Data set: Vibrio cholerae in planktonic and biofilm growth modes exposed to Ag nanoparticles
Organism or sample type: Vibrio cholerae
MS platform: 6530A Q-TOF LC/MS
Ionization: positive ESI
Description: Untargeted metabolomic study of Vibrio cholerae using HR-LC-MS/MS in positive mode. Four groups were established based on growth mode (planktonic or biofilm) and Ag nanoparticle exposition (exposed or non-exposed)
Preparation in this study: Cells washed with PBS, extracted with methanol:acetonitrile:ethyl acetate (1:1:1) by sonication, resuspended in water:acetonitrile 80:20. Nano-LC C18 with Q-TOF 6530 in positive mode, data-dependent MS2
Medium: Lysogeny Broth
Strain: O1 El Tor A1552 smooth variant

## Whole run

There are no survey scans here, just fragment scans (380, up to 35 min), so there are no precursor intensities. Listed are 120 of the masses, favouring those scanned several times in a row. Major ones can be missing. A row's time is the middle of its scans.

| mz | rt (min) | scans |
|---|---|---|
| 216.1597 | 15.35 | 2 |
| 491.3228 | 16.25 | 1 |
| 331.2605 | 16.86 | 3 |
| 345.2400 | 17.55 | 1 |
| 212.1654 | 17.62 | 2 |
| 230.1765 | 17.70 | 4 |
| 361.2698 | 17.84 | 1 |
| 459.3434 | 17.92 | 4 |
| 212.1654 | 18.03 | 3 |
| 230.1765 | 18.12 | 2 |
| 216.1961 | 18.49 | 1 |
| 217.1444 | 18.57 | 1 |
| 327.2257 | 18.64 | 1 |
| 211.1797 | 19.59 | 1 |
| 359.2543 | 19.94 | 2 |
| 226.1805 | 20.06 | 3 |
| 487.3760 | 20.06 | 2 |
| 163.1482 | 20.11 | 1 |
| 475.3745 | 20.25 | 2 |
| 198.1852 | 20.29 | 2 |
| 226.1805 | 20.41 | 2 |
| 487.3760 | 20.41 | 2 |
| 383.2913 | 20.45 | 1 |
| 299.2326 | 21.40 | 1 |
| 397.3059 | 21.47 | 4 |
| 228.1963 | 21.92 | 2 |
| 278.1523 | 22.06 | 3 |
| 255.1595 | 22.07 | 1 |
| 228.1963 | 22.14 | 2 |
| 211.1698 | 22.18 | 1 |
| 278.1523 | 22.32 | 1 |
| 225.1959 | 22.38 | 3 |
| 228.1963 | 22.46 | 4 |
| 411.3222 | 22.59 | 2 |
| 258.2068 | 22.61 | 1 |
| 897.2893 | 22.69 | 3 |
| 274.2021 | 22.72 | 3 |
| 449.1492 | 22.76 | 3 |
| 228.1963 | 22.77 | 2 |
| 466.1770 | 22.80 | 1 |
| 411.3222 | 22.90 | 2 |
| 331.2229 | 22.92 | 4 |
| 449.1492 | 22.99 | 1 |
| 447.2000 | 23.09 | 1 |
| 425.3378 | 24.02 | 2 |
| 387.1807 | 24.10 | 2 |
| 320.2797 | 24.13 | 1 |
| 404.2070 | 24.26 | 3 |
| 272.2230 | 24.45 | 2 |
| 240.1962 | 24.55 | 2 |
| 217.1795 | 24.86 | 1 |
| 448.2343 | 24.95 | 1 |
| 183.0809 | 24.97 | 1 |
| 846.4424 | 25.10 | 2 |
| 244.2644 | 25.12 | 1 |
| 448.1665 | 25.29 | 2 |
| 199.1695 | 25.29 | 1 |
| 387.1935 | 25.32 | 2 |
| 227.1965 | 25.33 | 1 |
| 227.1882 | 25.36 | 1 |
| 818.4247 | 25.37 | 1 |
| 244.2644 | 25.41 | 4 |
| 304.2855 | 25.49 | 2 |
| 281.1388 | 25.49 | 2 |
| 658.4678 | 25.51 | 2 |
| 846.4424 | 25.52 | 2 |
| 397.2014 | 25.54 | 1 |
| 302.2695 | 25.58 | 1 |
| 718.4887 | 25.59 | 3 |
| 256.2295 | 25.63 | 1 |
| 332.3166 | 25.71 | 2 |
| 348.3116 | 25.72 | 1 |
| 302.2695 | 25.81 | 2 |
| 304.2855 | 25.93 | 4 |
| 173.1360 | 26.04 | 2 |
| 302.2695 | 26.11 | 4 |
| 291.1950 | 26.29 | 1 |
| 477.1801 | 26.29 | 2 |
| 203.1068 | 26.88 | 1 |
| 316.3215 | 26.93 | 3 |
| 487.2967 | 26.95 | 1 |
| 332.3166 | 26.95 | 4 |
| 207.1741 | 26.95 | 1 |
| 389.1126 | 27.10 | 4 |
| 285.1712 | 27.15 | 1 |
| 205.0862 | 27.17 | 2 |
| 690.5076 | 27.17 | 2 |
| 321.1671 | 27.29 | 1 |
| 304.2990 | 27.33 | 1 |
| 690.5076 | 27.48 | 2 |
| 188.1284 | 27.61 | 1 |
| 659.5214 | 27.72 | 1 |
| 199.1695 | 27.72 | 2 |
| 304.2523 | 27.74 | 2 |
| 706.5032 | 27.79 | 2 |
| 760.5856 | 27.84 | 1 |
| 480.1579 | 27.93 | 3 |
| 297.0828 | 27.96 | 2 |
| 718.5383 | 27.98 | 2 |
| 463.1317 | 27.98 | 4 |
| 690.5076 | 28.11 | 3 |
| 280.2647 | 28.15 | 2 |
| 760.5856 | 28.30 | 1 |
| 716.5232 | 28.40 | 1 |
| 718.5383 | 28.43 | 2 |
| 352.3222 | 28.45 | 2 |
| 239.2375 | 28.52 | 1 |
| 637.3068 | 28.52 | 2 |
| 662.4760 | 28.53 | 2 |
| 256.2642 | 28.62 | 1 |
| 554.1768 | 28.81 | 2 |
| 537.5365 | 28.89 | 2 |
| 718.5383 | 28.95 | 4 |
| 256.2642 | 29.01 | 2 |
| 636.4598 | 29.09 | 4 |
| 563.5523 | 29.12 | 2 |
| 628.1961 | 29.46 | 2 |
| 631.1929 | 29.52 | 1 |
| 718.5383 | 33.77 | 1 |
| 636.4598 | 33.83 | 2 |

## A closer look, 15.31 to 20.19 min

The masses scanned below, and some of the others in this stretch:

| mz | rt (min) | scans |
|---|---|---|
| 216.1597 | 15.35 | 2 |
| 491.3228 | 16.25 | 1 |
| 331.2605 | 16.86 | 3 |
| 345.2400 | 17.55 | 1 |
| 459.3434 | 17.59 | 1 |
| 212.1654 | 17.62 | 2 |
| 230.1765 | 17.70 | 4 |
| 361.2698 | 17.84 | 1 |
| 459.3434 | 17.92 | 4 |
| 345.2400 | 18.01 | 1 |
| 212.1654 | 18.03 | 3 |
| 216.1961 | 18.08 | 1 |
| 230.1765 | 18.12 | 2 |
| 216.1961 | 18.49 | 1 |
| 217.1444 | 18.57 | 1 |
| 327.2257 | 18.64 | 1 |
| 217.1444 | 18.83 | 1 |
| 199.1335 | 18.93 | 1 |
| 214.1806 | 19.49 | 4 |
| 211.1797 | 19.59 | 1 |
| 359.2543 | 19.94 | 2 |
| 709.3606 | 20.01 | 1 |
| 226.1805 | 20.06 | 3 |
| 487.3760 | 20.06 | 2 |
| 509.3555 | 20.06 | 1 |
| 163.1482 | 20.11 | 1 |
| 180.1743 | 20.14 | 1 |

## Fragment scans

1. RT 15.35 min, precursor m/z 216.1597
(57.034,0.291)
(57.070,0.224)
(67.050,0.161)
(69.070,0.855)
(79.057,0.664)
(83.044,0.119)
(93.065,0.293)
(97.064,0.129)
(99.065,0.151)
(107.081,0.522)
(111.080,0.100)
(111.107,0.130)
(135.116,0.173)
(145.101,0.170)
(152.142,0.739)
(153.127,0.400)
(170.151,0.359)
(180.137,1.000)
Composition C11H22NO3+; not identified further. Estimated probability 1.00.
Peak assignments:
- 57.034: C3H5O+
- 57.070: C4H9+
- 69.070: C5H9+
- 97.064: C6H9O+
- 111.080: C7H11O+
- 135.116: C10H15+
- 145.101: C11H13+
- 152.142: C10H18N+ (CH2O2 + H2O lost)
- 153.127: C10H17O+ (CH5NO2 lost)
- 180.137: C11H18NO+ (2 H2O lost)

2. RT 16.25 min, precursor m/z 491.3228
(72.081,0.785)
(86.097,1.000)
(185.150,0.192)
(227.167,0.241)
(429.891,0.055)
Ion formula probably C26H43N4O5+. Estimated probability 0.67.
Peak assignments:
- 72.081: C4H10N+
- 86.097: C5H12N+
Ranked candidates for C26H42N4O5 [M+H]+:
- CC(C)CC(N)C(=O)NC(CC(C)C)C(=O)NC(C(=O)NC(Cc1ccccc1)C(=O)O)C(C)C 0.40
- something else 0.60

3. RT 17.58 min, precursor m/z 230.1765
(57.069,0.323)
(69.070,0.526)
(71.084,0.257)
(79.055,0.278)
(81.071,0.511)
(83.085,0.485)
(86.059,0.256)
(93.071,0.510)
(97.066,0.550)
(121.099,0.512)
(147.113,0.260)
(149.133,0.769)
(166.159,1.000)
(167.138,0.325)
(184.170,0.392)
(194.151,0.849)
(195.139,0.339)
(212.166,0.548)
Ion C12H24NO3+, likely [M+H]+ of C12H23NO3; structure open. Estimated probability 0.96. Likely class: Fatty Acyls.
Peak assignments:
- 57.069: C4H9+
- 69.070: C5H9+
- 71.084: C5H11+
- 79.055: C6H7+
- 81.071: C6H9+
- 83.085: C6H11+
- 86.059: C4H8NO+
- 97.066: C6H9O+
- 149.133: C11H17+
- 166.159: C11H20N+ (CH2O2 + H2O lost)
- 184.170: C11H22NO+ (CH2O2 lost)
Ranked candidates for C12H23NO3 [M+H]+:
- 12-amino-12-oxododecanoic acid, NC(=O)CCCCCCCCCCC(=O)O (in silico) 0.20
- something else 0.80

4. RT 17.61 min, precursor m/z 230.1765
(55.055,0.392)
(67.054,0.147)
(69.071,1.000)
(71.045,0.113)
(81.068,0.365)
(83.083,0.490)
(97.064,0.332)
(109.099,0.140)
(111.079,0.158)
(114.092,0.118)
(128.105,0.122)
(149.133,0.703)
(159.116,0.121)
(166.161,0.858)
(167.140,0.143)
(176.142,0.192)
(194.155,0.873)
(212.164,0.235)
Ion C12H24NO3+, likely [M+H]+ of C12H23NO3; structure open. Estimated probability 0.97. Likely class: Fatty Acyls.
Peak assignments:
- 55.055: C4H7+
- 67.054: C5H7+
- 69.071: C5H9+
- 97.064: C6H9O+
- 111.079: C7H11O+
- 114.092: C6H12NO+
- 149.133: C11H17+
- 159.116: C12H15+
- 176.142: C12H18N+ (3 H2O lost)
- 194.155: C12H20NO+ (2 H2O lost)
- 212.164: C12H22NO2+ (H2O lost)
Ranked candidates for C12H23NO3 [M+H]+:
- 12-amino-12-oxododecanoic acid, NC(=O)CCCCCCCCCCC(=O)O (in silico) 0.20
- something else 0.80

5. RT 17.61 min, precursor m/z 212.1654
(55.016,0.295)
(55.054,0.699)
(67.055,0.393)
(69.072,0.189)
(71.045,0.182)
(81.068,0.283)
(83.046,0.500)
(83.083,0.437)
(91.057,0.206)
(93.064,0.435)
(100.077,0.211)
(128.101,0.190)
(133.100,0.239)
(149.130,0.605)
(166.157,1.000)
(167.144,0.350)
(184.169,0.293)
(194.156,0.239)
Elutes with scan 3, and the two masses fit one molecule, C12H23NO3, as [M+H]+ there and [M+H-H2O]+ here. The ion is then C12H22NO2+.

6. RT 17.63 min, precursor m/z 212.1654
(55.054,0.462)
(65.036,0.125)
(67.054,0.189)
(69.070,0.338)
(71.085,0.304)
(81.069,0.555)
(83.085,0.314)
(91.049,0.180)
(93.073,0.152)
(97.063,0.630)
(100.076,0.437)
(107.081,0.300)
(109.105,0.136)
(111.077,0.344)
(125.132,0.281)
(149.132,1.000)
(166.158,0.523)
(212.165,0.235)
Elutes with scan 3, and the two masses fit one molecule, C12H23NO3, as [M+H]+ there and [M+H-H2O]+ here. That would make the ion C12H22NO2+.
Peak assignments:
- 55.054: C4H7+
- 67.054: C5H7+
- 69.070: C5H9+
- 71.085: C5H11+
- 81.069: C6H9+
- 83.085: C6H11+
- 100.076: C5H10NO+
- 125.132: C9H17+ (C3H5NO2 lost)
- 149.132: C11H17+ (CH5NO2 lost)
- 166.158: C11H20N+ (CH2O2 lost)
- 212.165: precursor

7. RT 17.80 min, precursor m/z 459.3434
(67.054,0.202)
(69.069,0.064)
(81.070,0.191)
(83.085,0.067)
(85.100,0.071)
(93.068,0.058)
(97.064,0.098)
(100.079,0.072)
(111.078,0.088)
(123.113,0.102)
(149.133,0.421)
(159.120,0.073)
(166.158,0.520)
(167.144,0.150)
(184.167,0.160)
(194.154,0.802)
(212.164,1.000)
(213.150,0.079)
Ion formula probably C24H47N2O6+. Estimated probability 0.89.
Peak assignments:
- 67.054: C5H7+
- 69.069: C5H9+
- 81.070: C6H9+
- 83.085: C6H11+
- 85.100: C6H13+
- 97.064: C6H9O+
- 149.133: C11H17+
- 166.158: C11H20N+
- 194.154: C12H20NO+
- 212.164: C12H22NO2+

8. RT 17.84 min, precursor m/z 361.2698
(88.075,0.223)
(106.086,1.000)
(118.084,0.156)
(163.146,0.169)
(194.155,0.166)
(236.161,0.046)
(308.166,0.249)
Low-mass fragments fit 106.086 C4H12NO2+, 88.075 C4H10NO+. Formula: undetermined. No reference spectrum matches.

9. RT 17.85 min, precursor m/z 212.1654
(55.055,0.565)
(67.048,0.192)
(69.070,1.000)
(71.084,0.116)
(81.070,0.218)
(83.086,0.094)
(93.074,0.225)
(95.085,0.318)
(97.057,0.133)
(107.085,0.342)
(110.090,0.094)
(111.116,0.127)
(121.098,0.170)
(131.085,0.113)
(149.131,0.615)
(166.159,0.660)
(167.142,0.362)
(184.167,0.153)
Composition C12H22NO2+; not identified further. Estimated probability 1.00.
Peak assignments:
- 55.055: C4H7+
- 69.070: C5H9+
- 71.084: C5H11+
- 81.070: C6H9+
- 83.086: C6H11+
- 95.085: C7H11+
- 107.085: C8H11+
- 111.116: C8H15+
- 131.085: C10H11+
- 149.131: C11H17+ (CH5NO2 lost)
- 166.159: C11H20N+ (CH2O2 lost)
- 167.142: C11H19O+ (CH3NO lost)

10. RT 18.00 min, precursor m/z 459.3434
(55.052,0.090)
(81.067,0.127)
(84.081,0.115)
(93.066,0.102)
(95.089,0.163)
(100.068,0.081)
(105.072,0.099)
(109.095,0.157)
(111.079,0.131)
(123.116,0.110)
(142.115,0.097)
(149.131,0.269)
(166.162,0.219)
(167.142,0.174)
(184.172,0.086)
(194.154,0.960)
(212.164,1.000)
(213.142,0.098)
Composition C24H47N2O6+; not identified further. Estimated probability 0.98. Likely class: Fatty Acyls. This ion alone may not settle the call.
Peak assignments:
- 84.081: C5H10N+
- 93.066: C2H9N2O2+
- 123.116: C9H15+
- 167.142: C11H19O+
- 194.154: C12H20NO+
- 212.164: C12H22NO2+

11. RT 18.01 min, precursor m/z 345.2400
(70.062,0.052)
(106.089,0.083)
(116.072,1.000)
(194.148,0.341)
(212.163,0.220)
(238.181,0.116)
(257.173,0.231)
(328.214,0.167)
Ion formula probably C17H33N2O5+. This scan alone may not settle the call. Some main peaks are unassigned, so the spectrum may be mixed.

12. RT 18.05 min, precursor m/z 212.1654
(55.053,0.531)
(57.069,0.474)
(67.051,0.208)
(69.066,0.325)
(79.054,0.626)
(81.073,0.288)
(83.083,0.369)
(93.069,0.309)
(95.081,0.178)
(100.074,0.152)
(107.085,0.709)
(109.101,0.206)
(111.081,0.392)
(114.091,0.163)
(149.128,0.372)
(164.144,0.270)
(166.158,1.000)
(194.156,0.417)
Ion C12H22NO2+, likely [M+H]+ of C12H21NO2; structure open. Estimated probability 0.75.
Peak assignments:
- 57.069: C4H9+
- 79.054: C6H7+
- 93.069: C7H9+
- 107.085: C8H11+
- 109.101: C8H13+
- 111.081: C7H11O+
- 114.091: C6H12NO+ (C6H10O lost)
- 164.144: C11H18N+ (CH4O2 lost)
- 166.158: C11H20N+ (CH2O2 lost)

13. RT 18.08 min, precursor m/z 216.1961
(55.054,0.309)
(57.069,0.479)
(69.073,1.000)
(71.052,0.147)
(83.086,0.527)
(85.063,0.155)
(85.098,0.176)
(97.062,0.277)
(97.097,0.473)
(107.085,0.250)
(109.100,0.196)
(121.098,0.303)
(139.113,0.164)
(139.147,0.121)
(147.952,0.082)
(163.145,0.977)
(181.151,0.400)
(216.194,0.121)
Composition C12H26NO2+; not identified further. This scan alone may not settle the call. Some main peaks are unassigned, so the spectrum may be mixed.

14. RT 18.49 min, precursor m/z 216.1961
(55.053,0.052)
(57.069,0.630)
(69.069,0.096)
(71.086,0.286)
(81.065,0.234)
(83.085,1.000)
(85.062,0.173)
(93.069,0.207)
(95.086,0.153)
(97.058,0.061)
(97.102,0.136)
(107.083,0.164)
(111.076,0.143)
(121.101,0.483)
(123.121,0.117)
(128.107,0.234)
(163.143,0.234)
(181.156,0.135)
Composition C12H26NO2+; not identified further. Estimated probability 1.00.
Peak assignments:
- 57.069: C4H9+
- 69.069: C5H9+
- 71.086: C5H11+
- 83.085: C6H11+
- 93.069: C7H9+
- 95.086: C7H11+
- 121.101: C9H13+

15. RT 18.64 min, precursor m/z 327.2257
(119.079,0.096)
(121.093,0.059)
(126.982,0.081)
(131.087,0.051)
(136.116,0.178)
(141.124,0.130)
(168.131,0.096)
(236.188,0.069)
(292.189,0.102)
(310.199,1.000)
Ion formula probably C17H31N2O4+. This scan alone may not settle the call. Estimated probability 0.77.
Peak assignments:
- 292.189: C17H26NO3+ (H2O + NH3 lost)
- 310.199: C17H28NO4+ (NH3 lost)

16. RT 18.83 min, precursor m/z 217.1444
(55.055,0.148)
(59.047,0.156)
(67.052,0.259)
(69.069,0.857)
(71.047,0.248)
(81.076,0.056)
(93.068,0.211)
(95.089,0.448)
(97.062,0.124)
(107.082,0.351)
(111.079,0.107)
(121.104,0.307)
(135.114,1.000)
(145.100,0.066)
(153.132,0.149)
Ion formula probably C11H21O4+. This scan alone may not settle the call. Some main peaks are unassigned, so the spectrum may be mixed.

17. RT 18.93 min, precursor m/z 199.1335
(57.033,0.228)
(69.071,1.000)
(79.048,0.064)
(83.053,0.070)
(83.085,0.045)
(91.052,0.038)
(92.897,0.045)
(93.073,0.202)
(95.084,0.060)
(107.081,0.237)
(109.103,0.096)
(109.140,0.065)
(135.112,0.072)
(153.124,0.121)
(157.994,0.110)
Composition C11H19O3+; not identified further. Estimated probability 0.97.
Peak assignments:
- 57.033: C3H5O+
- 69.071: C5H9+
- 83.085: C6H11+
- 95.084: C7H11+

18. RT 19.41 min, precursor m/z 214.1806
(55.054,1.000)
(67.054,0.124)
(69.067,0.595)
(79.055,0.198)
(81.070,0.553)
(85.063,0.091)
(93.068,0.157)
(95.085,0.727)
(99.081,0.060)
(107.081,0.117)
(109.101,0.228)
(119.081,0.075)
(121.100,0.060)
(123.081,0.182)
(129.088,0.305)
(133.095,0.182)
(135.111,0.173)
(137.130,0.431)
Composition C12H24NO2+; not identified further. Estimated probability 0.99.
Peak assignments:
- 55.054: C4H7+
- 67.054: C5H7+
- 79.055: C6H7+
- 81.070: C6H9+
- 95.085: C7H11+
- 99.081: C6H11O+
- 109.101: C8H13+
- 121.100: C9H13+
Ranked candidates for C12H20O2 [M+NH4]+:
- Isopulegyl acetate, C=C(C)C1CCC(C)CC1OC(C)=O 0.18
- Isodihydrocarveol acetate, C=C(C)C1CCC(C)C(OC(C)=O)C1 0.05
- something else 0.77

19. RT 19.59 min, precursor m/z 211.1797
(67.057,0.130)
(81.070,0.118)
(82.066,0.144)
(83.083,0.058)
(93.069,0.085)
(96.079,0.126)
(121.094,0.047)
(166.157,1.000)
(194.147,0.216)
Neutral losses: CH3NO to 166.157. Low-mass fragments fit 82.066 C5H8N+, 81.070 C6H9+. Ranked ion formulas (unconfirmed): C12H23N2O+ 0.19. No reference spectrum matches.

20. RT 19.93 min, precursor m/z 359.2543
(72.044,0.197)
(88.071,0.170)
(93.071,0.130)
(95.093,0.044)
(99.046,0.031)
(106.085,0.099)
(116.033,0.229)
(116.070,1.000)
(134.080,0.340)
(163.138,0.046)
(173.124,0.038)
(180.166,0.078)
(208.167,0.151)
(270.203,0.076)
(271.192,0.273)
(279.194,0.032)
Ion formula probably C18H35N2O5+. This scan alone may not settle the call. Estimated probability 0.77.
Peak assignments:
- 72.044: C3H6NO+
- 106.085: C4H12NO2+
- 116.033: C4H6NO3+
- 116.070: C5H10NO2+
- 134.080: C5H12NO3+

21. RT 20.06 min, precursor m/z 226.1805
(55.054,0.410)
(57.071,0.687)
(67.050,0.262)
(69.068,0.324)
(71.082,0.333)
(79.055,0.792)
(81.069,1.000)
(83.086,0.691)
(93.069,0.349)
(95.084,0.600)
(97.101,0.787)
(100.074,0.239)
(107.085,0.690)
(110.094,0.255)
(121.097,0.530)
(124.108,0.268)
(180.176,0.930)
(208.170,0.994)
Composition C13H24NO2+; not identified further. Estimated probability 0.99.
Peak assignments:
- 55.054: C4H7+
- 57.071: C4H9+
- 79.055: C6H7+
- 81.069: C6H9+
- 83.086: C6H11+
- 93.069: C7H9+
- 95.084: C7H11+
- 97.101: C7H13+
- 107.085: C8H11+
- 208.170: C13H22NO+ (H2O lost)

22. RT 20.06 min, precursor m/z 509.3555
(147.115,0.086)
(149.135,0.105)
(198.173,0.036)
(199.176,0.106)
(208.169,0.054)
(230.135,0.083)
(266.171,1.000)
Ion formula probably C26H50N2NaO6+. This ion alone may not settle the call. Estimated probability 0.73.
Peak assignments:
- 208.169: C13H22NO+
- 230.135: C9H21NNaO4+
- 266.171: C13H25NNaO3+

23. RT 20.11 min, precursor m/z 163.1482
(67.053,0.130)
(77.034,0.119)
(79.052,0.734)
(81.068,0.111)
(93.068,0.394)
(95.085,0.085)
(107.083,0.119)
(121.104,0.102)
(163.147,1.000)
Ion formula probably C12H19+. This scan alone may not settle the call. Some main peaks are unassigned, so the spectrum may be mixed.

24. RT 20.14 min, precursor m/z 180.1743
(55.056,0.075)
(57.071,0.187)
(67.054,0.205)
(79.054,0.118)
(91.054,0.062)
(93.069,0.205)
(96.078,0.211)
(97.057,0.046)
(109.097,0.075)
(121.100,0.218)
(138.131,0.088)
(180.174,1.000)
Composition C12H22N+; not identified further. Estimated probability 1.00.
Peak assignments:
- 67.054: C5H7+
- 79.054: C6H7+
- 91.054: C7H7+
- 93.069: C7H9+ (C5H13N lost)
- 121.100: C9H13+ (C3H9N lost)
- 180.174: precursor

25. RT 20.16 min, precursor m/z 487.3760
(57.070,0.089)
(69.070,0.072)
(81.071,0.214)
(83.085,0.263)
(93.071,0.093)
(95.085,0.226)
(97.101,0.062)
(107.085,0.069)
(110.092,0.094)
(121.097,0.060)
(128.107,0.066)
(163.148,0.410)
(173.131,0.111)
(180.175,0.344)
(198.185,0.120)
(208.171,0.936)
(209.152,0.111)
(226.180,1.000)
Ion formula probably C26H51N2O6+. Estimated probability 0.81.
Peak assignments:
- 57.070: C4H9+
- 69.070: C5H9+
- 83.085: C6H11+
- 95.085: C7H11+
- 97.101: C7H13+
- 107.085: C8H11+
- 121.097: C4H13N2O2+
- 128.107: C7H14NO+
- 163.148: C12H19+
- 173.131: C13H17+
- 180.175: C12H22N+
- 198.185: C12H24NO+
- 209.152: C13H21O2+
- 226.180: C13H24NO2+

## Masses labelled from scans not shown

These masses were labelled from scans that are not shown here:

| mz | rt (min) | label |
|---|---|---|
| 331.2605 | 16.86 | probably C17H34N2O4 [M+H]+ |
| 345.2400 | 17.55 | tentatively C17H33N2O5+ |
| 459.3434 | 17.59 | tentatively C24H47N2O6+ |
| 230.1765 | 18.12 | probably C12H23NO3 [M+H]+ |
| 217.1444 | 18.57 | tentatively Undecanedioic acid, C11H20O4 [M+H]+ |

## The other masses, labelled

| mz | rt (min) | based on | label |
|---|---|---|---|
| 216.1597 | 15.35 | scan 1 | C11H22NO3+ |
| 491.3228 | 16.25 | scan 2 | tentatively C26H43N4O5+ |
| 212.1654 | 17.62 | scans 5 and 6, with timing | probably [M+H-H2O]+ of the molecule that gives 230.1765 (C12H23NO3) |
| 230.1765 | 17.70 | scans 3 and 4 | probably C12H23NO3 [M+H]+ |
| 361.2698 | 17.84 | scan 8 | unassigned |
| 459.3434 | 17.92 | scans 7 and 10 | tentatively C24H47N2O6+ |
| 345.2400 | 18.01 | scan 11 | tentatively C17H33N2O5+ (the spectrum may be mixed) |
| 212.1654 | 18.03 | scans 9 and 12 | probably C12H21NO2 [M+H]+ |
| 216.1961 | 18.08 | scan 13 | probably C12H26NO2+ (the spectrum may be mixed) |
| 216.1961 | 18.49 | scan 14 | C12H26NO2+ |
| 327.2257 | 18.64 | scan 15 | tentatively C17H31N2O4+ |
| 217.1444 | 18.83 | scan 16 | tentatively C11H21O4+ (the spectrum may be mixed) |
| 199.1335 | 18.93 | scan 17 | C11H19O3+ |
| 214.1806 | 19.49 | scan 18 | C12H24NO2+ |
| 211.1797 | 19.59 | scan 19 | unassigned |
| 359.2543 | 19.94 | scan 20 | tentatively C18H35N2O5+ |
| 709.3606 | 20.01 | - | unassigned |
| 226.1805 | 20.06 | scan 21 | C13H24NO2+ |
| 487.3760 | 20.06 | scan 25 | tentatively C26H51N2O6+ |
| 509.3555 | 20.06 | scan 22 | tentatively C26H50N2NaO6+ |
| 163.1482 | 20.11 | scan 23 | tentatively C12H19+ (the spectrum may be mixed) |
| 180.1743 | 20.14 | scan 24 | C12H22N+ |

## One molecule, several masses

- At 17.70 min, 2 masses probably come from one molecule, C12H23NO3: 230.1765 [M+H]+ and 212.1654 [M+H-H2O]+.